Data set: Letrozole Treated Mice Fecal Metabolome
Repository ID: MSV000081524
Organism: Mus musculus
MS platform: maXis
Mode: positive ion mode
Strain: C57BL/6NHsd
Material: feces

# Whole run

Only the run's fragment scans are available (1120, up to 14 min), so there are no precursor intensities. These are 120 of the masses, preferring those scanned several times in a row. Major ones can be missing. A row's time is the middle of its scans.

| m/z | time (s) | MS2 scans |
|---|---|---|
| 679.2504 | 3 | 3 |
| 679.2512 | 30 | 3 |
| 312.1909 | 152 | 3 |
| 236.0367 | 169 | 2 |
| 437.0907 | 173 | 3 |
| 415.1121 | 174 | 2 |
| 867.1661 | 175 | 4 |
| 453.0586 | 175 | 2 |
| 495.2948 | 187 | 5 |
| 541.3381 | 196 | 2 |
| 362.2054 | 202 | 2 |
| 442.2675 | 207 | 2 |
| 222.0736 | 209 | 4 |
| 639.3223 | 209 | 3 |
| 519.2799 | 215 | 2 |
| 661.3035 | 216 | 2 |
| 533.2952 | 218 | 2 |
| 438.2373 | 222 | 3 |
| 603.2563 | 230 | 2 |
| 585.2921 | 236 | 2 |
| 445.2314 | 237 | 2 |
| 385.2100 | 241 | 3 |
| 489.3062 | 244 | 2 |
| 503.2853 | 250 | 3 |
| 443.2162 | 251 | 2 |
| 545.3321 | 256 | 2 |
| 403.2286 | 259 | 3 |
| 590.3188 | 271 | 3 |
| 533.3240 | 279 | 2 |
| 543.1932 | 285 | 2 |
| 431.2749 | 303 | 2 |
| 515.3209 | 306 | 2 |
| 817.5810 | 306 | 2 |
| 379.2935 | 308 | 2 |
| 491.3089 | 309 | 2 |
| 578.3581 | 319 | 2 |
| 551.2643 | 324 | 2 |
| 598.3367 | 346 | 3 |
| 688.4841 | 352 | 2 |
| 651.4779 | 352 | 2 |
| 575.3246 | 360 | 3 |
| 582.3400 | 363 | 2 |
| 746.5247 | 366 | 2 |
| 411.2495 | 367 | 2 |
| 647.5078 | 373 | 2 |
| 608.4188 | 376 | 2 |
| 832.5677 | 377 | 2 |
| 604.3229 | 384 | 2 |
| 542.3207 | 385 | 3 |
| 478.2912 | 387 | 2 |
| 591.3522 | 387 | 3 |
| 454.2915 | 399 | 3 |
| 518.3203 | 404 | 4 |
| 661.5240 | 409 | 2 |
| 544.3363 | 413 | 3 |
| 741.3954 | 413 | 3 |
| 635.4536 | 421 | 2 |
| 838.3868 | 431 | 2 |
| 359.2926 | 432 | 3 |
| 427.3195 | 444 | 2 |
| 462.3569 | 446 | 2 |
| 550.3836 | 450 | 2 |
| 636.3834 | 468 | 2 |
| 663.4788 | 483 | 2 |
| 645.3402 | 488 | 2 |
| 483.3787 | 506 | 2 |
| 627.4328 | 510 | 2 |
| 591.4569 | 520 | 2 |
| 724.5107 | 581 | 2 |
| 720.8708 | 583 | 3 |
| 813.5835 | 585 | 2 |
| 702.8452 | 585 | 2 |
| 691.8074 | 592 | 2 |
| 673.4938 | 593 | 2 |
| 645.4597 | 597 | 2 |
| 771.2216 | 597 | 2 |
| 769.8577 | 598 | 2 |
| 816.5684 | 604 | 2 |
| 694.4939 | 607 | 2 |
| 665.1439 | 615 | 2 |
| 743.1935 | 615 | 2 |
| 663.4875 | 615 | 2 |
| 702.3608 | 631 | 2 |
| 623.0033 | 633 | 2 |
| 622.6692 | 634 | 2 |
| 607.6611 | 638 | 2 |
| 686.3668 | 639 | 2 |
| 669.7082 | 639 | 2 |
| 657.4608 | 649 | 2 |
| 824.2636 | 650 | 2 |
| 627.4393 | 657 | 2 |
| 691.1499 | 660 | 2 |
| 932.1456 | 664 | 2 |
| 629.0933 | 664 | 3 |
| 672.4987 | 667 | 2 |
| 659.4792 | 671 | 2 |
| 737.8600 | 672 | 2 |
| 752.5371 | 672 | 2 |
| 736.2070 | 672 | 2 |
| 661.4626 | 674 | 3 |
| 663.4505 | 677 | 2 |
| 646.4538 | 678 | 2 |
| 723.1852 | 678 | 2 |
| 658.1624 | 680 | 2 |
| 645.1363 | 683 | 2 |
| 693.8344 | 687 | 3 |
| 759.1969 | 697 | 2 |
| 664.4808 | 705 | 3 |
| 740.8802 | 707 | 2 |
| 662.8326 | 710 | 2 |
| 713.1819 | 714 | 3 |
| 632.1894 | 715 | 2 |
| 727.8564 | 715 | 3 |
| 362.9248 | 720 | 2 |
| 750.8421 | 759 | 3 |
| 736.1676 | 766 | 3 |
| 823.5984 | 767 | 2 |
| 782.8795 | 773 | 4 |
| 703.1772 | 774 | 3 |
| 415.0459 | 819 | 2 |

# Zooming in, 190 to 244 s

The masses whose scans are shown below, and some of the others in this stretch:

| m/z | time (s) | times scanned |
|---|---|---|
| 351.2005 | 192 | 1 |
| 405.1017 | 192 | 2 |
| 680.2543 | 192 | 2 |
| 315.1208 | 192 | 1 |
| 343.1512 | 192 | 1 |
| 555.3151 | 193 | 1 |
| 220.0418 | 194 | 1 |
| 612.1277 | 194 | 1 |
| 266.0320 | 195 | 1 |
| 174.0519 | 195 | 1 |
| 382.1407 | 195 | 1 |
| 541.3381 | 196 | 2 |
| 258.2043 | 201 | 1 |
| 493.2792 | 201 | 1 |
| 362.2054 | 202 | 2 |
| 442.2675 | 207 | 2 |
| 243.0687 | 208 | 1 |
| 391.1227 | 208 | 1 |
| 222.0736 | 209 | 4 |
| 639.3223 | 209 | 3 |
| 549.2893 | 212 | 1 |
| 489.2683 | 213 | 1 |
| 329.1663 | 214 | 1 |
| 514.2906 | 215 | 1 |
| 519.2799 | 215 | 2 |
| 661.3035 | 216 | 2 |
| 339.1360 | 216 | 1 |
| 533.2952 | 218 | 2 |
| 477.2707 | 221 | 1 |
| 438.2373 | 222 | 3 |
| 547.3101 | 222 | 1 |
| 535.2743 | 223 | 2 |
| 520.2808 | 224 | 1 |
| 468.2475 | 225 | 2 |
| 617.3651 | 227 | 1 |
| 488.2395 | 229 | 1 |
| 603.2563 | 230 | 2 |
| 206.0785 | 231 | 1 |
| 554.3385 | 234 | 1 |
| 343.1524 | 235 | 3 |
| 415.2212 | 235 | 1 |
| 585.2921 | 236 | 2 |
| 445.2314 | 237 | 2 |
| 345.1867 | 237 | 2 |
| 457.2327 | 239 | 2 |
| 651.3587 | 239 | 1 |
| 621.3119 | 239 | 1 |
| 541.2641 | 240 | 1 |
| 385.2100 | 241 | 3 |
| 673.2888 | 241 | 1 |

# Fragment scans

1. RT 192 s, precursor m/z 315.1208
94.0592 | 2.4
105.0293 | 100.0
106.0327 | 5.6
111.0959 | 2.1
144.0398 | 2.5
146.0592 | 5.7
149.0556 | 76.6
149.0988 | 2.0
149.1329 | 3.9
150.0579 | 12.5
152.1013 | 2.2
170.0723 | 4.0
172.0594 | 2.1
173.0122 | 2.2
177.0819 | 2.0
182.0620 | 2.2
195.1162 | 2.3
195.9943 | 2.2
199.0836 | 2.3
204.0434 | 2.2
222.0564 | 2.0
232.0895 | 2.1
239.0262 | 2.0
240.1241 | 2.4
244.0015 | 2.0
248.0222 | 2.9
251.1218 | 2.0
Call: Ion formula C18H19O5+; adduct and structure open. Some main peaks are unassigned, so the spectrum may be mixed.

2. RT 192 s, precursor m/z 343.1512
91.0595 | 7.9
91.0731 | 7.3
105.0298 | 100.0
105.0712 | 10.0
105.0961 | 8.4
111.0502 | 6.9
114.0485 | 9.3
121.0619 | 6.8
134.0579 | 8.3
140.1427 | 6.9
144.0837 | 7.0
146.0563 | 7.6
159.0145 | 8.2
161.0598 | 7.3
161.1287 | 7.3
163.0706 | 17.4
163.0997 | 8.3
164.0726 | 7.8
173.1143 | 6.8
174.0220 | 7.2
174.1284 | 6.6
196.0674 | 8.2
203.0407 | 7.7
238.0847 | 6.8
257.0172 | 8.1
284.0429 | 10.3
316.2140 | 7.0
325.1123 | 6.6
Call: Ion formula C20H23O5+; adduct and structure open. A better scan would help confirm this. Some main peaks are unassigned, so the spectrum may be mixed.

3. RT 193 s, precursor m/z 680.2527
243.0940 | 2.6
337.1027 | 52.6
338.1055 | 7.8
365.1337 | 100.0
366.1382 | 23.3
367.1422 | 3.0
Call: Ranked ion formulas (unconfirmed): C32H42NO15+ 0.33.

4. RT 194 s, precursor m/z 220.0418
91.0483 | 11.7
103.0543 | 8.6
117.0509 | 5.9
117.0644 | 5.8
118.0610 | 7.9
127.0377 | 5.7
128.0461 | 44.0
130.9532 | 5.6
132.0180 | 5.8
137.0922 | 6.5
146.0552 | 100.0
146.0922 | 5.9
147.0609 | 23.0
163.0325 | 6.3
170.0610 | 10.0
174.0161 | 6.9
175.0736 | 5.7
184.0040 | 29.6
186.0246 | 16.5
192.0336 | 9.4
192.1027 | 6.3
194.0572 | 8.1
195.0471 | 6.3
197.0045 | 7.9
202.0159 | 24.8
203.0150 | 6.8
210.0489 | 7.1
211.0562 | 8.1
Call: Ion formula probably C11H10NO2S+. A better scan would help confirm this. Some main peaks are unassigned, so the spectrum may be mixed.

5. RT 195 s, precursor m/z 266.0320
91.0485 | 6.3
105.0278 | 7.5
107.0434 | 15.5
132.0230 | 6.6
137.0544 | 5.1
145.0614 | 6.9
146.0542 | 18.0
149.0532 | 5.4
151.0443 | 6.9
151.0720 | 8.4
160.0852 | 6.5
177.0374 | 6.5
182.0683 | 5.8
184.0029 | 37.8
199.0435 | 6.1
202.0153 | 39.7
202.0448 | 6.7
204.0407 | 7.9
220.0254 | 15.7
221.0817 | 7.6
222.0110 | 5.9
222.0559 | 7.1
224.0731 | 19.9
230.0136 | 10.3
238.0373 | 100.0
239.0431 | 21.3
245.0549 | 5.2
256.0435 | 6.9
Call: Neutral losses: CH2O2 to 220.0254, CH2O2 + H2O to 202.0153.

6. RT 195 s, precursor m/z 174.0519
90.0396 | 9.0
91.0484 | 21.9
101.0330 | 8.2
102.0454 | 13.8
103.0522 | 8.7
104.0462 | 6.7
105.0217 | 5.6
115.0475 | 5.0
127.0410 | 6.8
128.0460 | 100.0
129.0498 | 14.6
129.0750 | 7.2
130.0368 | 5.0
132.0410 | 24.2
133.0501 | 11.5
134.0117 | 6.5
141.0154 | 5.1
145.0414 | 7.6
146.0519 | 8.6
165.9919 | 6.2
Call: Likely formula C8H9NO2 ([M+Na]+, ion C8H9NNaO2+).
Peak formulas, by exact mass: m/z 133.0501 C8H7NO+•; m/z 132.0410 C6H7NNaO+; m/z 128.0460 C7H7NNa+; m/z 104.0462 C5H7NNa+; m/z 103.0522 C8H7+; m/z 102.0454 C8H6+•
Candidates for C8H9NO2 [M+Na]+, with the chance of each: N-Phenylglycine, O=C(O)CNc1ccccc1 (39%); other (61%)

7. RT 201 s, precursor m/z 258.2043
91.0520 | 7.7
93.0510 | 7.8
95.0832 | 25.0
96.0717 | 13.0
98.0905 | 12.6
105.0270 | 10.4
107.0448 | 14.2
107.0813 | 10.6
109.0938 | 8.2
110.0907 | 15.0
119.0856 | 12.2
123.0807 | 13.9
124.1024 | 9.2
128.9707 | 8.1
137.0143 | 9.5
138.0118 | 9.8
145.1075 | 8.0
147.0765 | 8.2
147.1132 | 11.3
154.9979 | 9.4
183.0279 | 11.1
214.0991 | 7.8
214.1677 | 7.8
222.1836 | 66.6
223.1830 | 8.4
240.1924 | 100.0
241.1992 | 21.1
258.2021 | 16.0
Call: Ion formula probably C14H28NO3+.

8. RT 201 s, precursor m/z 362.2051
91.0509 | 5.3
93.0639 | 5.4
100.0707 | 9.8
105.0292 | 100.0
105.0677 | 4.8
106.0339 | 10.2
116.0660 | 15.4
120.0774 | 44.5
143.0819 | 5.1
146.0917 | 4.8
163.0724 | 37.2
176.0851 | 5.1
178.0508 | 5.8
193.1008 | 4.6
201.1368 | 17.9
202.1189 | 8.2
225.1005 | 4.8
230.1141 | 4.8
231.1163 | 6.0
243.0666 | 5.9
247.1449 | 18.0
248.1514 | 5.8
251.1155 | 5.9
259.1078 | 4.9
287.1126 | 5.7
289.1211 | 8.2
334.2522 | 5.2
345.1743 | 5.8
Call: Likely formula C19H27N3O4 ([M+H]+, ion C19H28N3O4+). A better scan would help confirm this.
Peak formulas, by exact mass: m/z 251.1155 C16H15N2O+; m/z 230.1141 C14H16NO2+; m/z 201.1368 C13H17N2+; m/z 146.0917 C5H12N3O2+; m/z 105.0677 C8H9+; m/z 105.0292 C2H5N2O3+; m/z 93.0639 C2H9N2O2+

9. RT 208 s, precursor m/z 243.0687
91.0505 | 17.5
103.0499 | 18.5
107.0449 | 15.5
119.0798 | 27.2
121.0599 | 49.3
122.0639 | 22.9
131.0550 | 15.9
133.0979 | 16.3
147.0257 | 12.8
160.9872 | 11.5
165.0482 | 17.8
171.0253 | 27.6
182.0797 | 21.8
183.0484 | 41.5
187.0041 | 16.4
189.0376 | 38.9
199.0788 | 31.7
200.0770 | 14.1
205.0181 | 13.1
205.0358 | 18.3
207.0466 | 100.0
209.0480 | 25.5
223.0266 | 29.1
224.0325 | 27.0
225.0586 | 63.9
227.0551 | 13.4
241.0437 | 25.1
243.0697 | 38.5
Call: Neutral losses: 2 H2O to 207.0466, C4H8 to 187.0041. Fragments with one fitting formula: 119.0798 C4H11N2O2+.

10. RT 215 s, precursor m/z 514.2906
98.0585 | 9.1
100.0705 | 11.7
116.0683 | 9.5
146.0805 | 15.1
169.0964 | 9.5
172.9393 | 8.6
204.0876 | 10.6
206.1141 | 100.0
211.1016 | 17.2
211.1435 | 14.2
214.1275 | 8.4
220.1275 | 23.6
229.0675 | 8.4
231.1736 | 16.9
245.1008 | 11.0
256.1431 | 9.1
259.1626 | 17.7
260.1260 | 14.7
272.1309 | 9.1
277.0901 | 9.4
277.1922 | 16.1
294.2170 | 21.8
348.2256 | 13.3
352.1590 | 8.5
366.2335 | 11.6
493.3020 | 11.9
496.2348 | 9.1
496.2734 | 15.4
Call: Fragments with one fitting formula: 116.0683 C5H10NO2+. Ranked ion formulas (unconfirmed): C26H45NO7P+ 0.39; C24H46NNaO7P+ 0.17.

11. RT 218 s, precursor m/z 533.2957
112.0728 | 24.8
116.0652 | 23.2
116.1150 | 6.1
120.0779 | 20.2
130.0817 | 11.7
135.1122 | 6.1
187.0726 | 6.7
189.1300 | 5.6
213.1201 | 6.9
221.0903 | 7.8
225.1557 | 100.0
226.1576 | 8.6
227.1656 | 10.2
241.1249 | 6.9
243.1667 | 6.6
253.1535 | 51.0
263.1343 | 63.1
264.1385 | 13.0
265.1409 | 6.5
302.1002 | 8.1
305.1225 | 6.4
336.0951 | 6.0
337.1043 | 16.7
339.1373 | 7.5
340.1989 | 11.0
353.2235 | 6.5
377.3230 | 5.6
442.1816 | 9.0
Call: Likely formula C27H40N4O7 ([M+H]+, ion C27H41N4O7+). A better scan would help confirm this.
Peak formulas, by exact mass: m/z 353.2235 C15H33N2O7+; m/z 340.1989 C20H26N3O2+; m/z 302.1002 C16H16NO5+; m/z 263.1343 C14H19N2O3+; m/z 253.1535 C13H21N2O3+; m/z 243.1667 C12H23N2O3+; m/z 241.1249 C9H21O7+; m/z 227.1656 C16H21N+•; m/z 225.1557 C12H21N2O2+; m/z 221.0903 C11H13N2O3+; m/z 213.1201 C10H17N2O3+; m/z 187.0726 C12H11O2+; m/z 135.1122 C5H15N2O2+

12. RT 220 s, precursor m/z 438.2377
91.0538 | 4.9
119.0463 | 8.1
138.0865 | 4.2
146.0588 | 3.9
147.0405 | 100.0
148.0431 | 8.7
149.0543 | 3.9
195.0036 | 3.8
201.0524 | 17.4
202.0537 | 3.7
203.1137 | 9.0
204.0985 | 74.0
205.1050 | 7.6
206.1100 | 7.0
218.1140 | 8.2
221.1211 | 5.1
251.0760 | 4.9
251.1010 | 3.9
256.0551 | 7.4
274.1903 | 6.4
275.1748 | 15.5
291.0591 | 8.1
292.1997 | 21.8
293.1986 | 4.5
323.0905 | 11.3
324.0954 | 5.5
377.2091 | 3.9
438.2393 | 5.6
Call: [M+H]+ of C25H31N3O4; a weak lead is Dicoumaroyl Spermidine, O=C(C=Cc1ccc(O)cc1)NCCCCNCCCNC(=O)C=Cc1ccc(O)cc1 or something close to it.
Peak formulas, by exact mass: m/z 293.1986 C20H25N2+; m/z 292.1997 C16H26N3O2+; m/z 275.1748 C21H23+; m/z 218.1140 C13H16NO2+; m/z 206.1100 C7H16N3O4+; m/z 204.0985 C12H14NO2+; m/z 201.0524 C12H9O3+; m/z 147.0405 C7H5N3O+•; m/z 138.0865 C3H12N3O3+; m/z 91.0538 C7H7+
Candidates for C25H31N3O4 [M+H]+, with the chance of each: Dicoumaroyl Spermidine, O=C(C=Cc1ccc(O)cc1)NCCCCNCCCNC(=O)C=Cc1ccc(O)cc1 (26%); O=C1CC(c2ccc(O)cc2)NCCCN(C(=O)C=Cc2ccc(O)cc2)CCCCN1 (11%); O=C1CC(c2ccc(O)cc2)NCCCCN(C(=O)C=Cc2ccc(O)cc2)CCCN1 (in silico) (3%); other (60%)

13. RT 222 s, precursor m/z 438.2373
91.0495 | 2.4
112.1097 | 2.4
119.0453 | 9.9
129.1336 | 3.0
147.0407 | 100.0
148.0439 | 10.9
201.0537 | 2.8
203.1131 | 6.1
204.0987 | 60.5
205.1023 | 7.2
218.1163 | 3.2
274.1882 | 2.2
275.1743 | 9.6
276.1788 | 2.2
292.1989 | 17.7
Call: [M+H]+ of C25H31N3O4. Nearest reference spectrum Dicoumaroyl Spermidine, O=C(C=Cc1ccc(O)cc1)NCCCCNCCCNC(=O)C=Cc1ccc(O)cc1; the fit is partial, so an isomer is as likely.
Peak formulas, by exact mass: m/z 275.1743 C16H23N2O2+; m/z 274.1882 C16H24N3O+; m/z 204.0987 C12H14NO2+; m/z 147.0407 C7H5N3O+•

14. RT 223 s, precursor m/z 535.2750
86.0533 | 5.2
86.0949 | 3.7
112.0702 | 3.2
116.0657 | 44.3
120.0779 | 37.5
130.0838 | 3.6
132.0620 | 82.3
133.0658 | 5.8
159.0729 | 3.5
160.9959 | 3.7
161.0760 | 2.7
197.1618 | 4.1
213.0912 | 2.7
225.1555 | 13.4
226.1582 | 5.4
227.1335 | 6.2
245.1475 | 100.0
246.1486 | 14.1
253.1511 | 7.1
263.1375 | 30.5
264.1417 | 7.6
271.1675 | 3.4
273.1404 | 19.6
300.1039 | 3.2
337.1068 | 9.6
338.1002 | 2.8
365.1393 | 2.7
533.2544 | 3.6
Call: Likely formula C26H38N4O8 ([M+H]+, ion C26H39N4O8+).
Peak formulas, by exact mass: m/z 273.1404 C12H21N2O5+; m/z 263.1375 C14H19N2O3+; m/z 253.1511 C13H21N2O3+; m/z 245.1475 C11H21N2O4+; m/z 227.1335 C6H19N4O5+; m/z 197.1618 C11H21N2O+

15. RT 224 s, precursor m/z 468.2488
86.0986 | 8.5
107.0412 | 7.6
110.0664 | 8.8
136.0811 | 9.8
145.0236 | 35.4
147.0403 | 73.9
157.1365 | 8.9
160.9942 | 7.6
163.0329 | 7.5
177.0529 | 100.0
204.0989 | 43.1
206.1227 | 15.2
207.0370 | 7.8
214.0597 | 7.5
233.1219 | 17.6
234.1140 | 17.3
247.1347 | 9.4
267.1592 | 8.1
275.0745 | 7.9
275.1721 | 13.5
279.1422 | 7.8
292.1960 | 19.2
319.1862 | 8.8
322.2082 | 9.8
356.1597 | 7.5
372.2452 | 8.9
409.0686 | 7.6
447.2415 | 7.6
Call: [M+H]+ of C26H33N3O5; a weak lead is COc1cc(C=CC(=O)NCCCCNCCCNC(=O)C=Cc2ccc(O)cc2)ccc1O or something close to it.
Peak formulas, by exact mass: m/z 356.1597 C24H22NO2+; m/z 322.2082 C17H28N3O3+; m/z 319.1862 C19H27O4+; m/z 275.1721 C16H23N2O2+; m/z 234.1140 C16H14N2+•; m/z 214.0597 C11H8N3O2+; m/z 207.0370 C9H7N2O4+; m/z 204.0989 C12H14NO2+; m/z 177.0529 C10H9O3+; m/z 163.0329 C4H7N2O5+; m/z 147.0403 C7H5N3O+•; m/z 145.0236 C4H5N2O4+
Candidates for C26H33N3O5 [M+H]+, with the chance of each: COc1cc(C=CC(=O)NCCCCNCCCNC(=O)C=Cc2ccc(O)cc2)ccc1O (8%); COc1cc(C=CC(=O)N(CCCCN)CCCNC(=O)C=Cc2ccc(O)cc2)ccc1O (6%); COc1cc(C=CC(=O)N(CCCN)CCCCNC(=O)C=Cc2ccc(O)cc2)ccc1O (4%); COc1cc(C=CC(=O)NCCCNCCCCNC(=O)C=Cc2ccc(O)cc2)ccc1O (4%); other (78%)

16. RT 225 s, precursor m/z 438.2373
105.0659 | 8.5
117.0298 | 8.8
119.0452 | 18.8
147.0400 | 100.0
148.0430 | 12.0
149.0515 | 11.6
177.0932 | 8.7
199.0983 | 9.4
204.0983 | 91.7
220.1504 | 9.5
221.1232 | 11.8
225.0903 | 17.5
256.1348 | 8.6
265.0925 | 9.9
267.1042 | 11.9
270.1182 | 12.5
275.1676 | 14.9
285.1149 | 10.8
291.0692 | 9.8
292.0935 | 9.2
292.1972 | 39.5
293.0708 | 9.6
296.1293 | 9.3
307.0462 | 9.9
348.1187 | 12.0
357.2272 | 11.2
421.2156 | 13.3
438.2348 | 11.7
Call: Likely Dicoumaroyl Spermidine, O=C(C=Cc1ccc(O)cc1)NCCCCNCCCNC(=O)C=Cc1ccc(O)cc1 (C25H31N3O4, [M+H]+).
Peak formulas, by exact mass: m/z 438.2348 precursor; m/z 292.1972 C16H26N3O2+; m/z 292.0935 C18H14NO3+; m/z 265.0925 C16H13N2O2+; m/z 220.1504 C10H22NO4+; m/z 204.0983 C12H14NO2+ (piece *CCCNC(=O)C=Cc1ccc(O)cc1); m/z 147.0400 C7H5N3O+•
Candidates for C25H31N3O4 [M+H]+, with the chance of each: Dicoumaroyl Spermidine, O=C(C=Cc1ccc(O)cc1)NCCCCNCCCNC(=O)C=Cc1ccc(O)cc1 (82%); other (18%)

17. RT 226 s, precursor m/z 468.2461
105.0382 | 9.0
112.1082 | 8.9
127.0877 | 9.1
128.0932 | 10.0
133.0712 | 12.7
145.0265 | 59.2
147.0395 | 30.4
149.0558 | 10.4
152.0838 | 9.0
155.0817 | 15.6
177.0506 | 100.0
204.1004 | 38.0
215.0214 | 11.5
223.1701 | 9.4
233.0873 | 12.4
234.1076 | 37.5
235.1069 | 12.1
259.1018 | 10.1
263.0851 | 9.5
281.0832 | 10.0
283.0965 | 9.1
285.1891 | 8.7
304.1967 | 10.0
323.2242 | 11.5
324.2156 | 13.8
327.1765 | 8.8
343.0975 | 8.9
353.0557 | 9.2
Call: [M+H]+ of C26H33N3O5; a weak lead is COc1cc(C=CC(=O)NCCCCNCCCNC(=O)C=Cc2ccc(O)cc2)ccc1O or something close to it. A better scan would help confirm this.
Peak formulas, by exact mass: m/z 304.1967 C17H26N3O2+; m/z 235.1069 C15H13N3+•; m/z 204.1004 C12H14NO2+; m/z 177.0506 C8H7N3O2+•; m/z 149.0558 C7H7N3O+•; m/z 147.0395 C4H7N2O4+; m/z 145.0265 C9H5O2+
Candidates for C26H33N3O5 [M+H]+, with the chance of each: COc1cc(C=CC(=O)NCCCCNCCCNC(=O)C=Cc2ccc(O)cc2)ccc1O (6%); COc1cc(C=CC(=O)N(CCCCN)CCCNC(=O)C=Cc2ccc(O)cc2)ccc1O (5%); COc1cc(C=CC(=O)N(CCCN)CCCCNC(=O)C=Cc2ccc(O)cc2)ccc1O (3%); COc1cc(C=CC(=O)NCCCNCCCCNC(=O)C=Cc2ccc(O)cc2)ccc1O (3%); other (83%)

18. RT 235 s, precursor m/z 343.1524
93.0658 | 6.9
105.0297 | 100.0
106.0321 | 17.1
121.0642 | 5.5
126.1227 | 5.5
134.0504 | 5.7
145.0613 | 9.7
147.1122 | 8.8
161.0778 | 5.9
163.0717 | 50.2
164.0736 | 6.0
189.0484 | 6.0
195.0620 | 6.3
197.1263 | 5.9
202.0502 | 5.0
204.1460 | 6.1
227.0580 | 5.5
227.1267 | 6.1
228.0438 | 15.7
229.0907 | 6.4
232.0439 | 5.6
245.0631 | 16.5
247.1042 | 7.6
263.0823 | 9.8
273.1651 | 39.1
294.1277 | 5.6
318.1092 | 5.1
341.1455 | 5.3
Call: Ion formula C20H23O5+; adduct and structure open. Some main peaks are unassigned, so the spectrum may be mixed.

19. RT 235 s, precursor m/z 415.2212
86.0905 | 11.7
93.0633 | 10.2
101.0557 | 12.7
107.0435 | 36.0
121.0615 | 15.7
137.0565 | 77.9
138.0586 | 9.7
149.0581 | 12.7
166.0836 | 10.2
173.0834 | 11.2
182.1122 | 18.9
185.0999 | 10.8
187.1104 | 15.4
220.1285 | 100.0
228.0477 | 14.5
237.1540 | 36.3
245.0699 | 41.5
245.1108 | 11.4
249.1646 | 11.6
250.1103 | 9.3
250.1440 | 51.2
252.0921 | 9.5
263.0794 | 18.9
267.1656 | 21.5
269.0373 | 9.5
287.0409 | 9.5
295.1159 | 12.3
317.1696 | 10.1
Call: Ion formula probably C23H31N2O5+.
Peak formulas, by exact mass: m/z 317.1696 C19H25O4+; m/z 295.1159 C18H17NO3+•; m/z 267.1656 C14H23N2O3+; m/z 250.1440 C17H18N2+•; m/z 245.1108 C10H17N2O5+; m/z 187.1104 C13H15O+; m/z 166.0836 C9H12NO2+; m/z 149.0581 C9H9O2+; m/z 107.0435 C2H7N2O3+

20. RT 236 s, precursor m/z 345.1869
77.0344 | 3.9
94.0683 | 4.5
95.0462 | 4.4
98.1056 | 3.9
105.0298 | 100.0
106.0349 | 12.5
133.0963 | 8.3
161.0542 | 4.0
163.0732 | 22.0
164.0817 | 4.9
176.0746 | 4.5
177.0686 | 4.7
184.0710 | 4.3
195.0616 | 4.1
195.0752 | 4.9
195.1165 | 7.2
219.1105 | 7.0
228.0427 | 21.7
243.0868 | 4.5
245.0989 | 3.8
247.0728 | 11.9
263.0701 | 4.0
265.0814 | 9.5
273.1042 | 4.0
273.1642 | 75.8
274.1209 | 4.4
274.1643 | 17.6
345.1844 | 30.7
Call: Likely formula C15H30O7 ([M+Na]+, ion C15H30NaO7+). A better scan would help confirm this.
Peak formulas, by exact mass: m/z 345.1844 precursor; m/z 273.1642 C12H26NaO5+; m/z 163.0732 C10H11O2+; m/z 95.0462 C4H8NaO+
Candidates for C15H30O7 [M+Na]+, with the chance of each: CCCCOCCOCCOCCOCCOCCC(=O)O (21%); CC(O)COC(C)COC(C)COC(C)COCCC(=O)O (6%); CC(O)COC(C)COC(C)COC(C)COC(C)C(=O)O (in silico) (5%); other (68%)

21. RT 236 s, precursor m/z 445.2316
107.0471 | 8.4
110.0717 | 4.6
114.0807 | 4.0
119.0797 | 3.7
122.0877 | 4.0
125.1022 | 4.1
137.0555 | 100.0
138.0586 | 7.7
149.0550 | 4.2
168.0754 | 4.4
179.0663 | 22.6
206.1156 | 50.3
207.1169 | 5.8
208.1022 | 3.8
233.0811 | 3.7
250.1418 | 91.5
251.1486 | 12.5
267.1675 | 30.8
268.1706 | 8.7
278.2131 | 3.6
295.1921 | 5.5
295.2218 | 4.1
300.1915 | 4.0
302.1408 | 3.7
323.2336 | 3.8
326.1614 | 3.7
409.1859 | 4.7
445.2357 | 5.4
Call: Ion formula probably C24H33N2O6+.
Peak formulas, by exact mass: m/z 267.1675 C14H23N2O3+; m/z 251.1486 C14H21NO3+•; m/z 250.1418 C14H20NO3+; m/z 206.1156 C12H16NO2+; m/z 149.0550 C4H9N2O4+; m/z 107.0471 C7H7O+
Candidates for C24H32N2O6 [M+H]+, with the chance of each: JBIR-94, COc1cc(CCC(=O)NCCCCNC(=O)CCc2ccc(O)c(OC)c2)ccc1O (38%); other (62%)

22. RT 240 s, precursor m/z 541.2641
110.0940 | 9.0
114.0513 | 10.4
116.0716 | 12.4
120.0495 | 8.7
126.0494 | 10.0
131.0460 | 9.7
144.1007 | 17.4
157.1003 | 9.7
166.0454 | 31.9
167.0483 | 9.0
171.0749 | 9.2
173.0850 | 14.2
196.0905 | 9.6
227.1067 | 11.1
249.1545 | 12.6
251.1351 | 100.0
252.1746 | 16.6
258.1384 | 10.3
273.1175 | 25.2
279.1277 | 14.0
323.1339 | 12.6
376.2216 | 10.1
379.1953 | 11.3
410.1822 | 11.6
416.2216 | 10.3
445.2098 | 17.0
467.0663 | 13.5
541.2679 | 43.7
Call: Fragments with one fitting formula: 157.1003 C12H13+, 144.1007 C7H14NO2+.

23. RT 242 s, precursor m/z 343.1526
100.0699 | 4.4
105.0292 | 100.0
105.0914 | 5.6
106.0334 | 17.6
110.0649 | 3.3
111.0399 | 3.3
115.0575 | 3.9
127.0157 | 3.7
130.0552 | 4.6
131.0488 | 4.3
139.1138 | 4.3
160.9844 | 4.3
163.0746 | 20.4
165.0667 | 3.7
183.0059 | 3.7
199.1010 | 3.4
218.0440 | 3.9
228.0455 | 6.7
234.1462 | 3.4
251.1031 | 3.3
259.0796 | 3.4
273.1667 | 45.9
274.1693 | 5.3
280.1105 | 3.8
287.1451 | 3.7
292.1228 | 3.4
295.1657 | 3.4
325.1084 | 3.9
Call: Ion formula probably C20H23O5+. Some main peaks are unassigned, so the spectrum may be mixed.

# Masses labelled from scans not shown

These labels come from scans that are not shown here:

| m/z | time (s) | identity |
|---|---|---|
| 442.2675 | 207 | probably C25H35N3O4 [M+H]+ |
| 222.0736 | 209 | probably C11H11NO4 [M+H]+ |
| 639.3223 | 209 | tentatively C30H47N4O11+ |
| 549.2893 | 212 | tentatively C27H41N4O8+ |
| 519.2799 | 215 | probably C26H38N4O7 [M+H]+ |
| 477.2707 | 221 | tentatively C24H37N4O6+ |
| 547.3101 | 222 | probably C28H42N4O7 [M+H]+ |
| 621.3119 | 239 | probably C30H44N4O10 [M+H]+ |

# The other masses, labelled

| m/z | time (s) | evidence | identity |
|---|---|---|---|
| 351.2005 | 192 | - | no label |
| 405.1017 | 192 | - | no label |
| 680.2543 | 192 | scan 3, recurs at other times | no label (perhaps background, or a peak's tail) |
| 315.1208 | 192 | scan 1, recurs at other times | probably C18H19O5+ (the spectrum may be mixed) (perhaps background, or a peak's tail) |
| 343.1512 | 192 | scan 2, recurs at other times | probably C20H23O5+ (the spectrum may be mixed) (perhaps background, or a peak's tail) |
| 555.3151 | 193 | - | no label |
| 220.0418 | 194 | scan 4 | tentatively C11H10NO2S+ (the spectrum may be mixed) |
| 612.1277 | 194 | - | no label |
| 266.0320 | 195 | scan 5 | no label |
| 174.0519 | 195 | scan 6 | probably C8H9NO2 [M+Na]+ |
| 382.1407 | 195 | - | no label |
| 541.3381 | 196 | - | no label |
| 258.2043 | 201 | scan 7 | tentatively C14H28NO3+ |
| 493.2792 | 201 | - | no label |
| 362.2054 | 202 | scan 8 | probably C19H27N3O4 [M+H]+ |
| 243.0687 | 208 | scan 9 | no label |
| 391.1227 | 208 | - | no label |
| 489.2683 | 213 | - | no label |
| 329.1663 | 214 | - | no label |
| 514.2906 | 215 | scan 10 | no label |
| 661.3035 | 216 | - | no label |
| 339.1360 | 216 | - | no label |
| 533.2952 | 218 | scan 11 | probably C27H40N4O7 [M+H]+ |
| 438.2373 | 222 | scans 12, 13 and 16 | likely Dicoumaroyl Spermidine, C25H31N3O4 [M+H]+ |
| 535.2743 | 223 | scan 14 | probably C26H38N4O8 [M+H]+ |
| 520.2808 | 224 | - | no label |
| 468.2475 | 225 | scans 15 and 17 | tentatively COc1cc(C=CC(=O)NCCCCNCCCNC(=O)C=Cc2ccc(O)cc2)ccc1O or an isomer, C26H33N3O5 [M+H]+ |
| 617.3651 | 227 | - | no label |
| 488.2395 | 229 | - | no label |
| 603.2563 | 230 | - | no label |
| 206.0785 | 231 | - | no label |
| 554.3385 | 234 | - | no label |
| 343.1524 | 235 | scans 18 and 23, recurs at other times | probably C20H23O5+ (the spectrum may be mixed) (perhaps background, or a peak's tail) |
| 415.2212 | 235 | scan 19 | tentatively C23H31N2O5+ |
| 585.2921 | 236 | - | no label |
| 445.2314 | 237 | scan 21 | tentatively C24H33N2O6+ |
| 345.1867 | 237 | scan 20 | probably C15H30O7 [M+Na]+ |
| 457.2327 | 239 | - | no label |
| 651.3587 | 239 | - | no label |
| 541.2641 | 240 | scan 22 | no label |
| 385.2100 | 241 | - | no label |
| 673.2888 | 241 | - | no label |